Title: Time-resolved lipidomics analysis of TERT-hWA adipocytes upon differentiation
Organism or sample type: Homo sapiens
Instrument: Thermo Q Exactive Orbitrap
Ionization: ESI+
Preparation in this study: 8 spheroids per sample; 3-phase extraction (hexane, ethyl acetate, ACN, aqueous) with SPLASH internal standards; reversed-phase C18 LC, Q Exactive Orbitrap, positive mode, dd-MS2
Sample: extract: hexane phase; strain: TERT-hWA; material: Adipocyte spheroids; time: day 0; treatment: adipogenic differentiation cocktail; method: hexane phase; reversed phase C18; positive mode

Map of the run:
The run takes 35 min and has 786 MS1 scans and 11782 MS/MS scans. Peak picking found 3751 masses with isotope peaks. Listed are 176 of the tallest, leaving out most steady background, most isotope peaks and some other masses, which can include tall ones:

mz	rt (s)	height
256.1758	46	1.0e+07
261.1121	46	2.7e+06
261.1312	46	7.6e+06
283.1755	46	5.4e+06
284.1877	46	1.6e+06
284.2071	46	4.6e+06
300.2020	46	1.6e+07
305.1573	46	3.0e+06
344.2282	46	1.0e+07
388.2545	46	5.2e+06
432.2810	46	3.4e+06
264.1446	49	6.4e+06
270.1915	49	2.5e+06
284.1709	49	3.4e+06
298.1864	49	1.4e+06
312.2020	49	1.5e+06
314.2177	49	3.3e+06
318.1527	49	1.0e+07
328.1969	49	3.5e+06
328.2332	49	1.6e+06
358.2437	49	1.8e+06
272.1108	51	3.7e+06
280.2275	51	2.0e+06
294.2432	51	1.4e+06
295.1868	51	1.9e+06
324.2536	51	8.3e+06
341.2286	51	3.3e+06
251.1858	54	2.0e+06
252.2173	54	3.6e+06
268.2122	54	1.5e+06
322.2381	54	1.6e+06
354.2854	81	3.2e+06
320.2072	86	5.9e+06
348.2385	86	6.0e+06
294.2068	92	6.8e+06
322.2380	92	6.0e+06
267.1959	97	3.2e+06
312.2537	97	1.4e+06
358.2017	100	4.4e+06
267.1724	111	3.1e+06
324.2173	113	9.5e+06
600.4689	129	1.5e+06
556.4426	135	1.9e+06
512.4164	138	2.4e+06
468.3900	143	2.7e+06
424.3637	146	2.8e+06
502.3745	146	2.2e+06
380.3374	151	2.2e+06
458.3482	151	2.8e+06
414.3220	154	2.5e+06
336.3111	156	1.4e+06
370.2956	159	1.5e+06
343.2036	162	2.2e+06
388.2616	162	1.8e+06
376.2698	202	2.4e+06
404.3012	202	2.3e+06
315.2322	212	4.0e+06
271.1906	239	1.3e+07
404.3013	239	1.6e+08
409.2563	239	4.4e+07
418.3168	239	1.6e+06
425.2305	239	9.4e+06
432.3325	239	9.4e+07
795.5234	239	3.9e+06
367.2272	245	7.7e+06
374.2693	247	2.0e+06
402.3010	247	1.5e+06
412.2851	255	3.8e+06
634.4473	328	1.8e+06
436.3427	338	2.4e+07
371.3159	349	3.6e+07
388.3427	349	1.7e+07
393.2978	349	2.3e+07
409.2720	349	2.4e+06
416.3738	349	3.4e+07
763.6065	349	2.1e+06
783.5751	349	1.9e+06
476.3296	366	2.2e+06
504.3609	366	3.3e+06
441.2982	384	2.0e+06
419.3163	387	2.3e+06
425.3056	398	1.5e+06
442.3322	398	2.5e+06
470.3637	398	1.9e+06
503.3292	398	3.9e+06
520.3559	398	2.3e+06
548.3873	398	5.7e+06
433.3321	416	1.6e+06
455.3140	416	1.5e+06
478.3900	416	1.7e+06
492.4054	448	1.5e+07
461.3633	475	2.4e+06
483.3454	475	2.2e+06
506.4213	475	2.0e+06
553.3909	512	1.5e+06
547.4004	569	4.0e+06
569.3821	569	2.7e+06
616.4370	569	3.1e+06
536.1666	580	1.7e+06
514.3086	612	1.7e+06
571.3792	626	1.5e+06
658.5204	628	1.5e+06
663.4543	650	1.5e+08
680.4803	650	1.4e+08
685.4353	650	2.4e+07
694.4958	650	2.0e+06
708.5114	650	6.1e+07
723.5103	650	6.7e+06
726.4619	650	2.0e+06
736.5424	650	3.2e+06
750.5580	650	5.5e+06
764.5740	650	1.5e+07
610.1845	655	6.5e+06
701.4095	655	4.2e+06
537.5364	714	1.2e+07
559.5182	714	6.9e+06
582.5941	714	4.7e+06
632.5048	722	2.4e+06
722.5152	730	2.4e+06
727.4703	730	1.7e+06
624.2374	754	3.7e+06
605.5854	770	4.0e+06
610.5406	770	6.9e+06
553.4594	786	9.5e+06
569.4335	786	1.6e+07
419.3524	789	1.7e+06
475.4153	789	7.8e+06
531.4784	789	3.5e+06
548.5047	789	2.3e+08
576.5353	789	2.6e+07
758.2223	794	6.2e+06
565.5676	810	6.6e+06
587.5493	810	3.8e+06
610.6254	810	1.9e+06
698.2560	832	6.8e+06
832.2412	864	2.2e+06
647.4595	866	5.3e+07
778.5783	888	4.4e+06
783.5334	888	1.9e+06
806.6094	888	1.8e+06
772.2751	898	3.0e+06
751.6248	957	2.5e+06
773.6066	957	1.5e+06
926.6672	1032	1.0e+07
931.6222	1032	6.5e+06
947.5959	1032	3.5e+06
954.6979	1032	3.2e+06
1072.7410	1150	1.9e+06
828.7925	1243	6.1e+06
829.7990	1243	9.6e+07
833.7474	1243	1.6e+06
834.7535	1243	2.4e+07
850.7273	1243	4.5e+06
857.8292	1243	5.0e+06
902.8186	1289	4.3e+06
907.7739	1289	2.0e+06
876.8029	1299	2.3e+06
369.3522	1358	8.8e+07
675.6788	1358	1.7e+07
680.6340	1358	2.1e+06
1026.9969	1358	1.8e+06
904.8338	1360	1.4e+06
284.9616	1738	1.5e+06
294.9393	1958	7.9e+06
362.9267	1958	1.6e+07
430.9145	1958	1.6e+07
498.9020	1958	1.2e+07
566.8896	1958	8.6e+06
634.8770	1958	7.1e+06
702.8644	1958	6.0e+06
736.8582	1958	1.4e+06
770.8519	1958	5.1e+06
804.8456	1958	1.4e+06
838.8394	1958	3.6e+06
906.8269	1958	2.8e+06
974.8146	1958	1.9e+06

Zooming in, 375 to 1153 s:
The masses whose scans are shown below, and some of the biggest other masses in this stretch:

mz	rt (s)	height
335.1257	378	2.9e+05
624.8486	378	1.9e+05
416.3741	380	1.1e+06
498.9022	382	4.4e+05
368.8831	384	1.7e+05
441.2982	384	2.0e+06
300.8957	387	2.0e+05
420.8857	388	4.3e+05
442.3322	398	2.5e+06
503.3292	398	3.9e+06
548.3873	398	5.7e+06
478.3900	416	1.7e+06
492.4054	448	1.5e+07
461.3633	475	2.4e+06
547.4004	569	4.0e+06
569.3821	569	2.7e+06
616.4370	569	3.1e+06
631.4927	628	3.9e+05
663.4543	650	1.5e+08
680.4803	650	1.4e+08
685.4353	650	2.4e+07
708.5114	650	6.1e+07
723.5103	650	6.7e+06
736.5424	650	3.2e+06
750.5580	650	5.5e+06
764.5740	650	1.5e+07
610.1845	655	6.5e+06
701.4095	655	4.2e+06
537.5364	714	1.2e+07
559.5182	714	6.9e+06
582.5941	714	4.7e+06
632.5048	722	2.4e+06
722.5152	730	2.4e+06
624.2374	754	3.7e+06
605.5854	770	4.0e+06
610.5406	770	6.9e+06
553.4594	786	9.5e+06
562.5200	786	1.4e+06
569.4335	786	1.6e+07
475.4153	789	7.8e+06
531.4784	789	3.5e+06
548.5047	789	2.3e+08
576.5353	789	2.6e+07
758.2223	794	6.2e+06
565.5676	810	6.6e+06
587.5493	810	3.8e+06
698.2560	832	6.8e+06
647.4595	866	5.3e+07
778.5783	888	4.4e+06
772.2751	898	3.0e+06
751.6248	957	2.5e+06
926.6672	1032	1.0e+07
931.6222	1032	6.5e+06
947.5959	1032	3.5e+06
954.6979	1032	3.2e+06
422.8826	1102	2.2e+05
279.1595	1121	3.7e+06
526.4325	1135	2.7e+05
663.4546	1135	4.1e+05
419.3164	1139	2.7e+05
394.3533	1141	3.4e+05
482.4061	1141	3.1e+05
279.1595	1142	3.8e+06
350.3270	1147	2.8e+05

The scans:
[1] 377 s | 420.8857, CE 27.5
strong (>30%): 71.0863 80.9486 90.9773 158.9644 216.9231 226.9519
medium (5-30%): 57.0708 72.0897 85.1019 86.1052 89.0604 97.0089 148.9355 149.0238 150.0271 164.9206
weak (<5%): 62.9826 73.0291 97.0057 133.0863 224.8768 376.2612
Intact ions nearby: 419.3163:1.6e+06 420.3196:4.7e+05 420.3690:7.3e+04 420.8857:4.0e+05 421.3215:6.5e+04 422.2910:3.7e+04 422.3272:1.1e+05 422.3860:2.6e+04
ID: Likely inorganic or metal-containing ion.

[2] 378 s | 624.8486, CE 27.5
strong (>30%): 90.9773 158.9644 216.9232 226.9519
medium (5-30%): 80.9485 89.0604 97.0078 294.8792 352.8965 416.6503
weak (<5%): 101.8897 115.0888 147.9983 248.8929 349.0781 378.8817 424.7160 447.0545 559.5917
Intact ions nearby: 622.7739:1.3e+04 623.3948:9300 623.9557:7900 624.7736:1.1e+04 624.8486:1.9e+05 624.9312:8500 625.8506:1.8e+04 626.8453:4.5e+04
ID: Likely inorganic or metal-containing ion.

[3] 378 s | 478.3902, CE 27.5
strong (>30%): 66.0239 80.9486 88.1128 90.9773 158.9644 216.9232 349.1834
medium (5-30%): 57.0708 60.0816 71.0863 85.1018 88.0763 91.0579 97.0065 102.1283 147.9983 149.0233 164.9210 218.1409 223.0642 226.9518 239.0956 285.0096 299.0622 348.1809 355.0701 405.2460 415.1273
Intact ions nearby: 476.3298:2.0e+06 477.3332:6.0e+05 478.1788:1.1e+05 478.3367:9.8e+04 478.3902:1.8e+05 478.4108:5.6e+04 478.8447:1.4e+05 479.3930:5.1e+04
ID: Best ion formula, uncertain: C29H52NO4+. This scan alone may not settle the call. Much of the strong signal is not assigned to this ion. The spectrum may be mixed.

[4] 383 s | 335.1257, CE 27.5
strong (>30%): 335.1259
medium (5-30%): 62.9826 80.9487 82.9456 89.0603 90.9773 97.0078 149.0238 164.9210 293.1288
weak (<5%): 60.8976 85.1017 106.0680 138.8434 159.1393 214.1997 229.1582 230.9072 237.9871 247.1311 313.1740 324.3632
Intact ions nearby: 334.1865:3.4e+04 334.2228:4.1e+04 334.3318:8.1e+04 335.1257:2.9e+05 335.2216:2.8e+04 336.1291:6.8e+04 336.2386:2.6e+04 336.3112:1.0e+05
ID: The ion is C19H20NaO4+. This ion alone may not settle the call.

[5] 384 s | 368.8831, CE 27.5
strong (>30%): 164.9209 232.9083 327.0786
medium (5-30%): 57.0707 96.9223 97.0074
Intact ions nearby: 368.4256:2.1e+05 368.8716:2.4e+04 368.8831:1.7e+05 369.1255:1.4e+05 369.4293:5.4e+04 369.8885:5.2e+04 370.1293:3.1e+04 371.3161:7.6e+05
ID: Likely inorganic or metal-containing ion. The spectrum may be mixed.

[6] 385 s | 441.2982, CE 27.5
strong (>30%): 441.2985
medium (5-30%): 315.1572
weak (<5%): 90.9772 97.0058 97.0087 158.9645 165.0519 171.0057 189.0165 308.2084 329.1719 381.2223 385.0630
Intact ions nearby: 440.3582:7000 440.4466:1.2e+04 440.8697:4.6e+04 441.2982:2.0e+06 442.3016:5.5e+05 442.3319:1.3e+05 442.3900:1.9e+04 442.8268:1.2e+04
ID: [M+Na]+ of C26H42O4; probably Diisononyl phthalate, CC(C)CCCCCCOC(=O)c1ccccc1C(=O)OCCCCCCC(C)C or a near isomer. Likely class: Benzene and substituted derivatives.
Peak formulas, by exact mass:
441.2985 precursor
315.1572 C17H24NaO4+
189.0165 C8H6NaO4+
165.0519 C7H10NaO3+

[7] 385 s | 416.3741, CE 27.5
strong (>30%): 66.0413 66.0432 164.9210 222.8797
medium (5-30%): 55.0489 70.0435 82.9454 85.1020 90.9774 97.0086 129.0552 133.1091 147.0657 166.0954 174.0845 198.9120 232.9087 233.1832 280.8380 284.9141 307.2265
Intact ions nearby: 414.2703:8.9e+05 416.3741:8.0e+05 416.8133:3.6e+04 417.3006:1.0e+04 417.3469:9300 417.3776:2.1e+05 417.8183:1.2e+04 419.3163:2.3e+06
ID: Best ion formula, uncertain: C24H50NO4+. This scan alone may not settle the call. Much of the strong signal is not assigned to this ion.

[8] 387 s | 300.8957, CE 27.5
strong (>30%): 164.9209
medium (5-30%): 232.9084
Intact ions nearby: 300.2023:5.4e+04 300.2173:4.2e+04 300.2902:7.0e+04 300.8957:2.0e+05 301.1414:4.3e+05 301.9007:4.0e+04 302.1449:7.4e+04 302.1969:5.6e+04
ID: Likely inorganic or metal-containing ion. The spectrum may be mixed.

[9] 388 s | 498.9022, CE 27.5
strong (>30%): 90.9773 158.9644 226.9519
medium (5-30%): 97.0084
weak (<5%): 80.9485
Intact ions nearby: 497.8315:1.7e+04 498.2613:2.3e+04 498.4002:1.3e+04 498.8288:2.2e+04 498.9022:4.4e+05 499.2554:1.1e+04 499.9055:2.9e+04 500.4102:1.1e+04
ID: Likely salt cluster ion.

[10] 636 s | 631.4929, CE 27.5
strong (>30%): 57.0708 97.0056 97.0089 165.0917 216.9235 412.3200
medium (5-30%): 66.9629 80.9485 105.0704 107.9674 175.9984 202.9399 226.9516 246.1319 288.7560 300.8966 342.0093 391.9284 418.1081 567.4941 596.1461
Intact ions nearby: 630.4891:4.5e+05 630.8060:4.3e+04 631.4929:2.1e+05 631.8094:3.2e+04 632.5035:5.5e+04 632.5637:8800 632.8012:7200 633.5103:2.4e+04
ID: By mass alone: 165.0917 C10H13O2+, 105.0704 C8H9+. Formula: undetermined. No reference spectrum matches.

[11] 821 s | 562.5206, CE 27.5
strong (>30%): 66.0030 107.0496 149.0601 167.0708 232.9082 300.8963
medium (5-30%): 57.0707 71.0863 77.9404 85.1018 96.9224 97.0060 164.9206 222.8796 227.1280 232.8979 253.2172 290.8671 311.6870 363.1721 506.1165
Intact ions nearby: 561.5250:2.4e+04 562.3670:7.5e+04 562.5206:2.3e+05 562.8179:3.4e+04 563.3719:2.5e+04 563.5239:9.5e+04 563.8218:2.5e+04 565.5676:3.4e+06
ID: C36H68NO3+; most likely C36H64O3 as [M+NH4]+. No structure assigned. Likely class: Fatty Acyls.
Peak formulas, by exact mass:
253.2172 C16H29O2+
167.0708 C9H11O3+
149.0601 C9H9O2+
107.0496 C7H7O+
85.1018 C6H13+
71.0863 C5H11+
57.0707 C4H9+
Structure candidates for C36H64O3 [M+NH4]+, most likely first:
0.09 CCCCCCCCCCCCCCCCCCCCCCCCCCCOC(=O)CCc1ccc(O)cc1 (in silico)
0.04 nonadecyl 3-(3,5-ditert-butyl-4-hydroxyphenyl)propanoate, CCCCCCCCCCCCCCCCCCCOC(=O)CCc1cc(C(C)(C)C)c(O)c(C(C)(C)C)c1 (in silico)
0.03 CCCCCCCCCCCCCCCCCCOC(=O)CCc1cc(C(C)(C)C)c(O)c(C(C)(C)CC)c1
0.03 CCCCCCCCCCCCCCCCCC(C)OC(=O)CCc1cc(C(C)(C)C)c(O)c(C(C)(C)C)c1
0.81 other

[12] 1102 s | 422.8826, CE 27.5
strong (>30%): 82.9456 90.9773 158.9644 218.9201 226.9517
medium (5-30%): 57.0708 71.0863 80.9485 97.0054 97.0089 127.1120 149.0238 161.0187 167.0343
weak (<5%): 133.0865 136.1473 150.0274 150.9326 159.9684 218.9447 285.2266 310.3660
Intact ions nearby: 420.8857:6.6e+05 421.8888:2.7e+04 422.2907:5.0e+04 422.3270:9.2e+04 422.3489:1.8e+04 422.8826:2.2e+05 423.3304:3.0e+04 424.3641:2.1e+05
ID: Likely inorganic or metal-containing ion.

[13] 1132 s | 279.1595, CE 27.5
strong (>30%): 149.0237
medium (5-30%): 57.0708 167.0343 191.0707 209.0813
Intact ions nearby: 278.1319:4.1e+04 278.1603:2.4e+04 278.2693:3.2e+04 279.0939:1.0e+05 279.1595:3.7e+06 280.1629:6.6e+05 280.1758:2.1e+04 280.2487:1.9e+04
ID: C16H23O4+; most likely C16H22O4 as [M+H]+. No structure assigned. Likely class: Benzene and substituted derivatives.
Peak formulas, by exact mass:
209.0813 C11H13O4+ (C5H10 lost)
191.0707 C11H11O3+ (C5H12O lost)
167.0343 C8H7O4+
149.0237 C8H5O3+
57.0708 C4H9+
Structure candidates for C16H22O4 [M+H]+, most likely first:
0.06 2-O-pentan-2-yl 1-O-propyl benzene-1,2-dicarboxylate, CCCOC(=O)c1ccccc1C(=O)OC(C)CCC
0.04 Dibutyl phthalate, CCCCOC(=O)c1ccccc1C(=O)OCCCC
0.03 Diisobutyl phthalate, CC(C)COC(=O)c1ccccc1C(=O)OCC(C)C
0.87 other

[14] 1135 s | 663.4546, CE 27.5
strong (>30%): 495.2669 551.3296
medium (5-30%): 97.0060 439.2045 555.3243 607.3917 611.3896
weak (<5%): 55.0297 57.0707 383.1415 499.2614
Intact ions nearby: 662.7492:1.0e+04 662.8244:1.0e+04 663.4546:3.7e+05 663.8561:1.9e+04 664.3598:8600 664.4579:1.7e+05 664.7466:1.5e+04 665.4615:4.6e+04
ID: Neutral formula C42H63O4P ([M+H]+); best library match Tris(2,4-di-tert-butylphenyl)phosphate, SMILES CC(C)(C)c1ccc(OP(=O)(Oc2ccc(C(C)(C)C)cc2C(C)(C)C)Oc2ccc(C(C)(C)C)cc2C(C)(C)C)c(C(C)(C)C)c1. Belongs to Organic acids and derivatives / Organic phosphoric acids and derivatives.
Peak formulas, by exact mass:
607.3917 C38H56O4P+ (C4H8 lost)
551.3296 C34H48O4P+
495.2669 C30H40O4P+
439.2045 C26H32O4P+
383.1415 C22H24O4P+

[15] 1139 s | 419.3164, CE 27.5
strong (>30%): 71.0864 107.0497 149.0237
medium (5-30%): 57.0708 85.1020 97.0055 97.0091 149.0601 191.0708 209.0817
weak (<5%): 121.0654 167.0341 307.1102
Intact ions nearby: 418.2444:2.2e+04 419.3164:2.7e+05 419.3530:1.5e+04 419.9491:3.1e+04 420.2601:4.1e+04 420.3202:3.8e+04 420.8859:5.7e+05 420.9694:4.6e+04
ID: C26H43O4+; most likely C26H42O4 as [M+H]+. No structure assigned.
Peak formulas, by exact mass:
209.0817 C11H13O4+
191.0708 C11H11O3+
149.0601 C9H9O2+
149.0237 C8H5O3+
107.0497 C7H7O+
85.1020 C6H13+
71.0864 C5H11+
57.0708 C4H9+

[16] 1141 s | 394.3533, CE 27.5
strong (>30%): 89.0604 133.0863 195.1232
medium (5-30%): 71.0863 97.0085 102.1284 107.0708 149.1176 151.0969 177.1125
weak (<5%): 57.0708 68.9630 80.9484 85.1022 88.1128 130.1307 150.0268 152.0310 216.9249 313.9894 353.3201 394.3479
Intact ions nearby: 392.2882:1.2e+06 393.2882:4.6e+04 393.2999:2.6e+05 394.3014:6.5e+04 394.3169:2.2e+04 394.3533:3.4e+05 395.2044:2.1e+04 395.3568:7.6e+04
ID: C21H48NO5+; most likely C21H44O5 as [M+NH4]+. No structure assigned. Likely class: Organooxygen compounds.
Peak formulas, by exact mass:
195.1232 C8H19O5+
151.0969 C6H15O4+
149.1176 C7H17O3+
107.0708 C4H11O3+
85.1022 C6H13+
71.0863 C5H11+
Structure candidates for C21H44O5 [M+NH4]+, most likely first:
0.13 2-[2-[2-(2-tridecoxyethoxy)ethoxy]ethoxy]ethanol, CCCCCCCCCCCCCOCCOCCOCCOCCO
0.06 2-[2-[2-(2-tridecan-7-yloxyethoxy)ethoxy]ethoxy]ethanol, CCCCCCC(CCCCCC)OCCOCCOCCOCCO
0.04 CCCCCCCCCCCC(C)OCCOCCOCCOCCO (in silico)
0.77 other

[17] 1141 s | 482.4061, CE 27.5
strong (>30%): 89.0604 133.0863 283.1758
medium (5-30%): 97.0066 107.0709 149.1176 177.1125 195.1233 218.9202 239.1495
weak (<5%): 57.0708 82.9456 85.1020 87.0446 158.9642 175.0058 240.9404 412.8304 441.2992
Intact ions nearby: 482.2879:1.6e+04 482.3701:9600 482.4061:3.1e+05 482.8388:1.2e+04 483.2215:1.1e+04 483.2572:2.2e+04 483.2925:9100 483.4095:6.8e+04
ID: C25H56NO7+; most likely C25H52O7 as [M+NH4]+. No structure assigned. Likely class: Organooxygen compounds.
Peak formulas, by exact mass:
283.1758 C12H27O7+
239.1495 C10H23O6+
195.1233 C8H19O5+
149.1176 C7H17O3+
107.0709 C4H11O3+
57.0708 C4H9+
Structure candidates for C25H52O7 [M+NH4]+, most likely first:
0.27 CCCCCCCCCCCCCOCCOCCOCCOCCOCCOCCO
0.08 CCCCCCCCCCCC(C)OCCOCCOCCOCCOCCOCCO (in silico)
0.65 other

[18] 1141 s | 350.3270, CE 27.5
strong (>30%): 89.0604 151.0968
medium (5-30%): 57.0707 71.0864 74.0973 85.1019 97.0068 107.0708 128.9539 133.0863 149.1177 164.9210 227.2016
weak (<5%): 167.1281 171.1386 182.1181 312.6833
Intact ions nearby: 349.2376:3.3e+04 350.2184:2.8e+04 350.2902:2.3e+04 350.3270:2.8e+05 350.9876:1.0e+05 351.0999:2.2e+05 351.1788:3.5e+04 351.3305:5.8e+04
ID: C19H44NO4+; most likely C19H40O4 as [M+NH4]+. No structure assigned. Likely class: Organooxygen compounds.
Peak formulas, by exact mass:
171.1386 C10H19O2+
151.0968 C6H15O4+
149.1177 C7H17O3+
107.0708 C4H11O3+
85.1019 C6H13+
71.0864 C5H11+
57.0707 C4H9+
Structure candidates for C19H40O4 [M+NH4]+, most likely first:
0.49 2-[2-(2-tridecoxyethoxy)ethoxy]ethanol, CCCCCCCCCCCCCOCCOCCOCCO
0.05 2-[2-(2-tridecan-2-yloxyethoxy)ethoxy]ethanol, CCCCCCCCCCCC(C)OCCOCCOCCO
0.46 other

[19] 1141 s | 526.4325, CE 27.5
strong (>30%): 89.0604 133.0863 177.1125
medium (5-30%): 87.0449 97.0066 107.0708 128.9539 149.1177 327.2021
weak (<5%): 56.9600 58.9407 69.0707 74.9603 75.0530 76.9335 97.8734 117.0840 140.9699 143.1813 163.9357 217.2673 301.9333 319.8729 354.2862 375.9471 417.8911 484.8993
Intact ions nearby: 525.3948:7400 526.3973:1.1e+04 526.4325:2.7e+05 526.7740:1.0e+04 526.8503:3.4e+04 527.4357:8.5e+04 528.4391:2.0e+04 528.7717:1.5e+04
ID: C27H60NO8+; most likely C27H56O8 as [M+NH4]+. No structure assigned. Likely class: Organooxygen compounds.
Peak formulas, by exact mass:
327.2021 C14H31O8+
149.1177 C7H17O3+
107.0708 C4H11O3+
87.0449 C4H7O2+
69.0707 C5H9+
Structure candidates for C27H56O8 [M+NH4]+, most likely first:
0.27 CCCCCCCCCCCCCOCCOCCOCCOCCOCCOCCOCCO
0.07 CC(C)CCCCCCCCCCOCCOCCOCCOCCOCCOCCOCCO
0.04 CCCCCCCCCCCC(C)OCCOCCOCCOCCOCCOCCOCCO (in silico)
0.62 other

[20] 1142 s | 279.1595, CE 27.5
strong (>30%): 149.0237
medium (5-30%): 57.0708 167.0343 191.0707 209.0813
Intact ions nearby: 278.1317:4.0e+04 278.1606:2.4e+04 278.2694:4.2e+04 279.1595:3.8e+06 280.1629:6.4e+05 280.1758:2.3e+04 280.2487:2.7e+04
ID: C16H23O4+; most likely C16H22O4 as [M+H]+. No structure assigned. Likely class: Benzene and substituted derivatives.
Peak formulas, by exact mass:
209.0813 C11H13O4+ (C5H10 lost)
191.0707 C11H11O3+ (C5H12O lost)
167.0343 C8H7O4+
149.0237 C8H5O3+
57.0708 C4H9+
Structure candidates for C16H22O4 [M+H]+, most likely first:
0.06 2-O-pentan-2-yl 1-O-propyl benzene-1,2-dicarboxylate, CCCOC(=O)c1ccccc1C(=O)OC(C)CCC
0.04 Dibutyl phthalate, CCCCOC(=O)c1ccccc1C(=O)OCCCC
0.03 Diisobutyl phthalate, CC(C)COC(=O)c1ccccc1C(=O)OCC(C)C
0.87 other

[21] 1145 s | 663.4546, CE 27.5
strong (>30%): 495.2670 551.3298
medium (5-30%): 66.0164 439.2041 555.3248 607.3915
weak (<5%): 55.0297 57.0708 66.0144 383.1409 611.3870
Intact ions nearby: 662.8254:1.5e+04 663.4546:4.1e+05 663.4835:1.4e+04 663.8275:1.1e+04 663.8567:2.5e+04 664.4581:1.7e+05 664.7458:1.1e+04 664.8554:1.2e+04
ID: [M+H]+ of Tris(2,4-di-tert-butylphenyl)phosphate (C42H63O4P); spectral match. CC(C)(C)c1ccc(OP(=O)(Oc2ccc(C(C)(C)C)cc2C(C)(C)C)Oc2ccc(C(C)(C)C)cc2C(C)(C)C)c(C(C)(C)C)c1. (Organic acids and derivatives / Organic phosphoric acids and derivatives).
Peak formulas, by exact mass:
607.3915 C38H56O4P+ (C4H8 lost)
551.3298 C34H48O4P+
495.2670 C30H40O4P+
439.2041 C26H32O4P+
383.1409 C22H24O4P+

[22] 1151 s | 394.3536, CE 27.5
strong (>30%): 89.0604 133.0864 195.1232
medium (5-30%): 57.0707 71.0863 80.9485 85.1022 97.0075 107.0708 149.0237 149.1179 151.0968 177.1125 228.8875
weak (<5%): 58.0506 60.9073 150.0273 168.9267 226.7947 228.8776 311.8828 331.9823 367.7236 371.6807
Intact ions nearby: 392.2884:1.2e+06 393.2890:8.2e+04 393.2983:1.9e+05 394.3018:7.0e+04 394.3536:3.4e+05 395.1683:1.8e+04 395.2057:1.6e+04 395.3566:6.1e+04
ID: C21H48NO5+; most likely C21H44O5 as [M+NH4]+. No structure assigned. Likely class: Organooxygen compounds.
Peak formulas, by exact mass:
195.1232 C8H19O5+
151.0968 C6H15O4+
149.1179 C7H17O3+
107.0708 C4H11O3+
85.1022 C6H13+
71.0863 C5H11+
57.0707 C4H9+
Structure candidates for C21H44O5 [M+NH4]+, most likely first:
0.13 2-[2-[2-(2-tridecoxyethoxy)ethoxy]ethoxy]ethanol, CCCCCCCCCCCCCOCCOCCOCCOCCO
0.06 2-[2-[2-(2-tridecan-7-yloxyethoxy)ethoxy]ethoxy]ethanol, CCCCCCC(CCCCCC)OCCOCCOCCOCCO
0.04 CCCCCCCCCCCC(C)OCCOCCOCCOCCO (in silico)
0.77 other

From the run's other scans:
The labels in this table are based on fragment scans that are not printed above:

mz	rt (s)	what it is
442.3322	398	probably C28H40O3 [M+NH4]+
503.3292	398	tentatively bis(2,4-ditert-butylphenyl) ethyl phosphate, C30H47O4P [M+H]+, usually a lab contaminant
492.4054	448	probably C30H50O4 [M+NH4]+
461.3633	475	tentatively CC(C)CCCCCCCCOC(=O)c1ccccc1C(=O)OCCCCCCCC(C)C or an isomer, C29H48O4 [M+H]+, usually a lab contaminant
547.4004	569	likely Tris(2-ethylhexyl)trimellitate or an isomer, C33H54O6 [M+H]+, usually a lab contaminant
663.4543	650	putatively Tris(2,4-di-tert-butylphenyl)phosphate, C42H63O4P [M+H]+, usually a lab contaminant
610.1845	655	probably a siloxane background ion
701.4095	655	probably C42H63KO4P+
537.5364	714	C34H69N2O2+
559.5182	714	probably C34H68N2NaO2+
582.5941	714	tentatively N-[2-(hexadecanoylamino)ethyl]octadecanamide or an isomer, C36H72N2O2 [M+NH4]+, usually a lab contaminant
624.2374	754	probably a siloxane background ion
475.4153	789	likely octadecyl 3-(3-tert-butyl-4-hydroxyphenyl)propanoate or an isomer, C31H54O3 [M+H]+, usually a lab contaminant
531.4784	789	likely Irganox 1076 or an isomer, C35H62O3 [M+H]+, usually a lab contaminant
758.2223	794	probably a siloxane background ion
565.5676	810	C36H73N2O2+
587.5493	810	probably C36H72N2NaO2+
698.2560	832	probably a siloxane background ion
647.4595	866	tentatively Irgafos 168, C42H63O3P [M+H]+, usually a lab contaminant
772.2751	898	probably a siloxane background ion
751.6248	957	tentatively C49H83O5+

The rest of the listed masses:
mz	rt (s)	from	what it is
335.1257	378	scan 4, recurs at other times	probably C19H20NaO4+ (perhaps background, or a peak's tail)
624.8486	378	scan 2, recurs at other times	probably an inorganic or metal-containing ion (perhaps background, or a peak's tail)
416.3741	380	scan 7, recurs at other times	tentatively C24H50NO4+ (the spectrum may be mixed) (perhaps background, or a peak's tail)
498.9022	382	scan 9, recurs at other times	probably a salt cluster ion (perhaps background, or a peak's tail)
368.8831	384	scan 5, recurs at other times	probably an inorganic or metal-containing ion (perhaps background, or a peak's tail)
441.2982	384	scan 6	likely Diisononyl phthalate or an isomer, C26H42O4 [M+Na]+, usually a lab contaminant
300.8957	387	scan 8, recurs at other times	probably an inorganic or metal-containing ion (perhaps background, or a peak's tail)
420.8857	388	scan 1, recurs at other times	probably an inorganic or metal-containing ion (perhaps background, or a peak's tail)
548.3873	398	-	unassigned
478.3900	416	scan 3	tentatively C29H52NO4+ (the spectrum may be mixed)
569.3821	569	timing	probably [M+Na]+ of the molecule that gives 547.4004 (likely Tris(2-ethylhexyl)trimellitate or an isomer), usually a lab contaminant
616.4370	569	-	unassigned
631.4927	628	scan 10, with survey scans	probably an isotope peak of 630.4891
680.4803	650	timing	probably [M+NH4]+ of the molecule that gives 663.4543 (putatively Tris(2,4-di-tert-butylphenyl)phosphate), usually a lab contaminant
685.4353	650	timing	probably [M+Na]+ of the molecule that gives 663.4543 (putatively Tris(2,4-di-tert-butylphenyl)phosphate), usually a lab contaminant
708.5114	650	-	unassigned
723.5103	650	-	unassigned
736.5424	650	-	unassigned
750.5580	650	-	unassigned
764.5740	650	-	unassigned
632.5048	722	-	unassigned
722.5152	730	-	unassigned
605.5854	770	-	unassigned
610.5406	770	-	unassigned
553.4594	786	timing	probably [M+Na]+ of the molecule that gives 531.4784 (likely Irganox 1076 or an isomer), usually a lab contaminant
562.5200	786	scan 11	probably C36H64O3 [M+NH4]+
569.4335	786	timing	probably [M+K]+ of the molecule that gives 531.4784 (likely Irganox 1076 or an isomer), usually a lab contaminant
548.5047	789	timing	probably [M+NH4]+ of the molecule that gives 531.4784 (likely Irganox 1076 or an isomer), usually a lab contaminant
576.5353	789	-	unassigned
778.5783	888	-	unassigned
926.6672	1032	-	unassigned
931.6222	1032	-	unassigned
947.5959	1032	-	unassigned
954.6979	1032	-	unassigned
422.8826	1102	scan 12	probably an inorganic or metal-containing ion
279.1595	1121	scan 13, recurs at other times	probably C16H22O4 [M+H]+ (perhaps background, or a peak's tail)
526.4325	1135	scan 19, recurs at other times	probably C27H56O8 [M+NH4]+ (perhaps background, or a peak's tail)
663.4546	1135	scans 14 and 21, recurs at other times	putatively Tris(2,4-di-tert-butylphenyl)phosphate, C42H63O4P [M+H]+, usually a lab contaminant (perhaps background, or a peak's tail)
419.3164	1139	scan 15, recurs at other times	probably C26H42O4 [M+H]+ (perhaps background, or a peak's tail)
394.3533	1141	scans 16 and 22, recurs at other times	probably C21H44O5 [M+NH4]+ (perhaps background, or a peak's tail)
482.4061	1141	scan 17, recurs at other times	probably C25H52O7 [M+NH4]+ (perhaps background, or a peak's tail)
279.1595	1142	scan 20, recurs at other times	probably C16H22O4 [M+H]+ (perhaps background, or a peak's tail)
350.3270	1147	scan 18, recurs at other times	probably C19H40O4 [M+NH4]+ (perhaps background, or a peak's tail)

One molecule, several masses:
- At 569 s, 2 masses probably come from one molecule, likely Tris(2-ethylhexyl)trimellitate or an isomer (C33H54O6), usually a lab contaminant: 547.4004 [M+H]+ and 569.3821 [M+Na]+.
- At 650 s, 3 masses probably come from one molecule, putatively Tris(2,4-di-tert-butylphenyl)phosphate (C42H63O4P), usually a lab contaminant: 663.4543 [M+H]+, 685.4353 [M+Na]+ and 680.4803 [M+NH4]+.
- At 789 s, 4 masses probably come from one molecule, likely Irganox 1076 or an isomer (C35H62O3), usually a lab contaminant: 531.4784 [M+H]+, 553.4594 [M+Na]+, 548.5047 [M+NH4]+ and 569.4335 [M+K]+.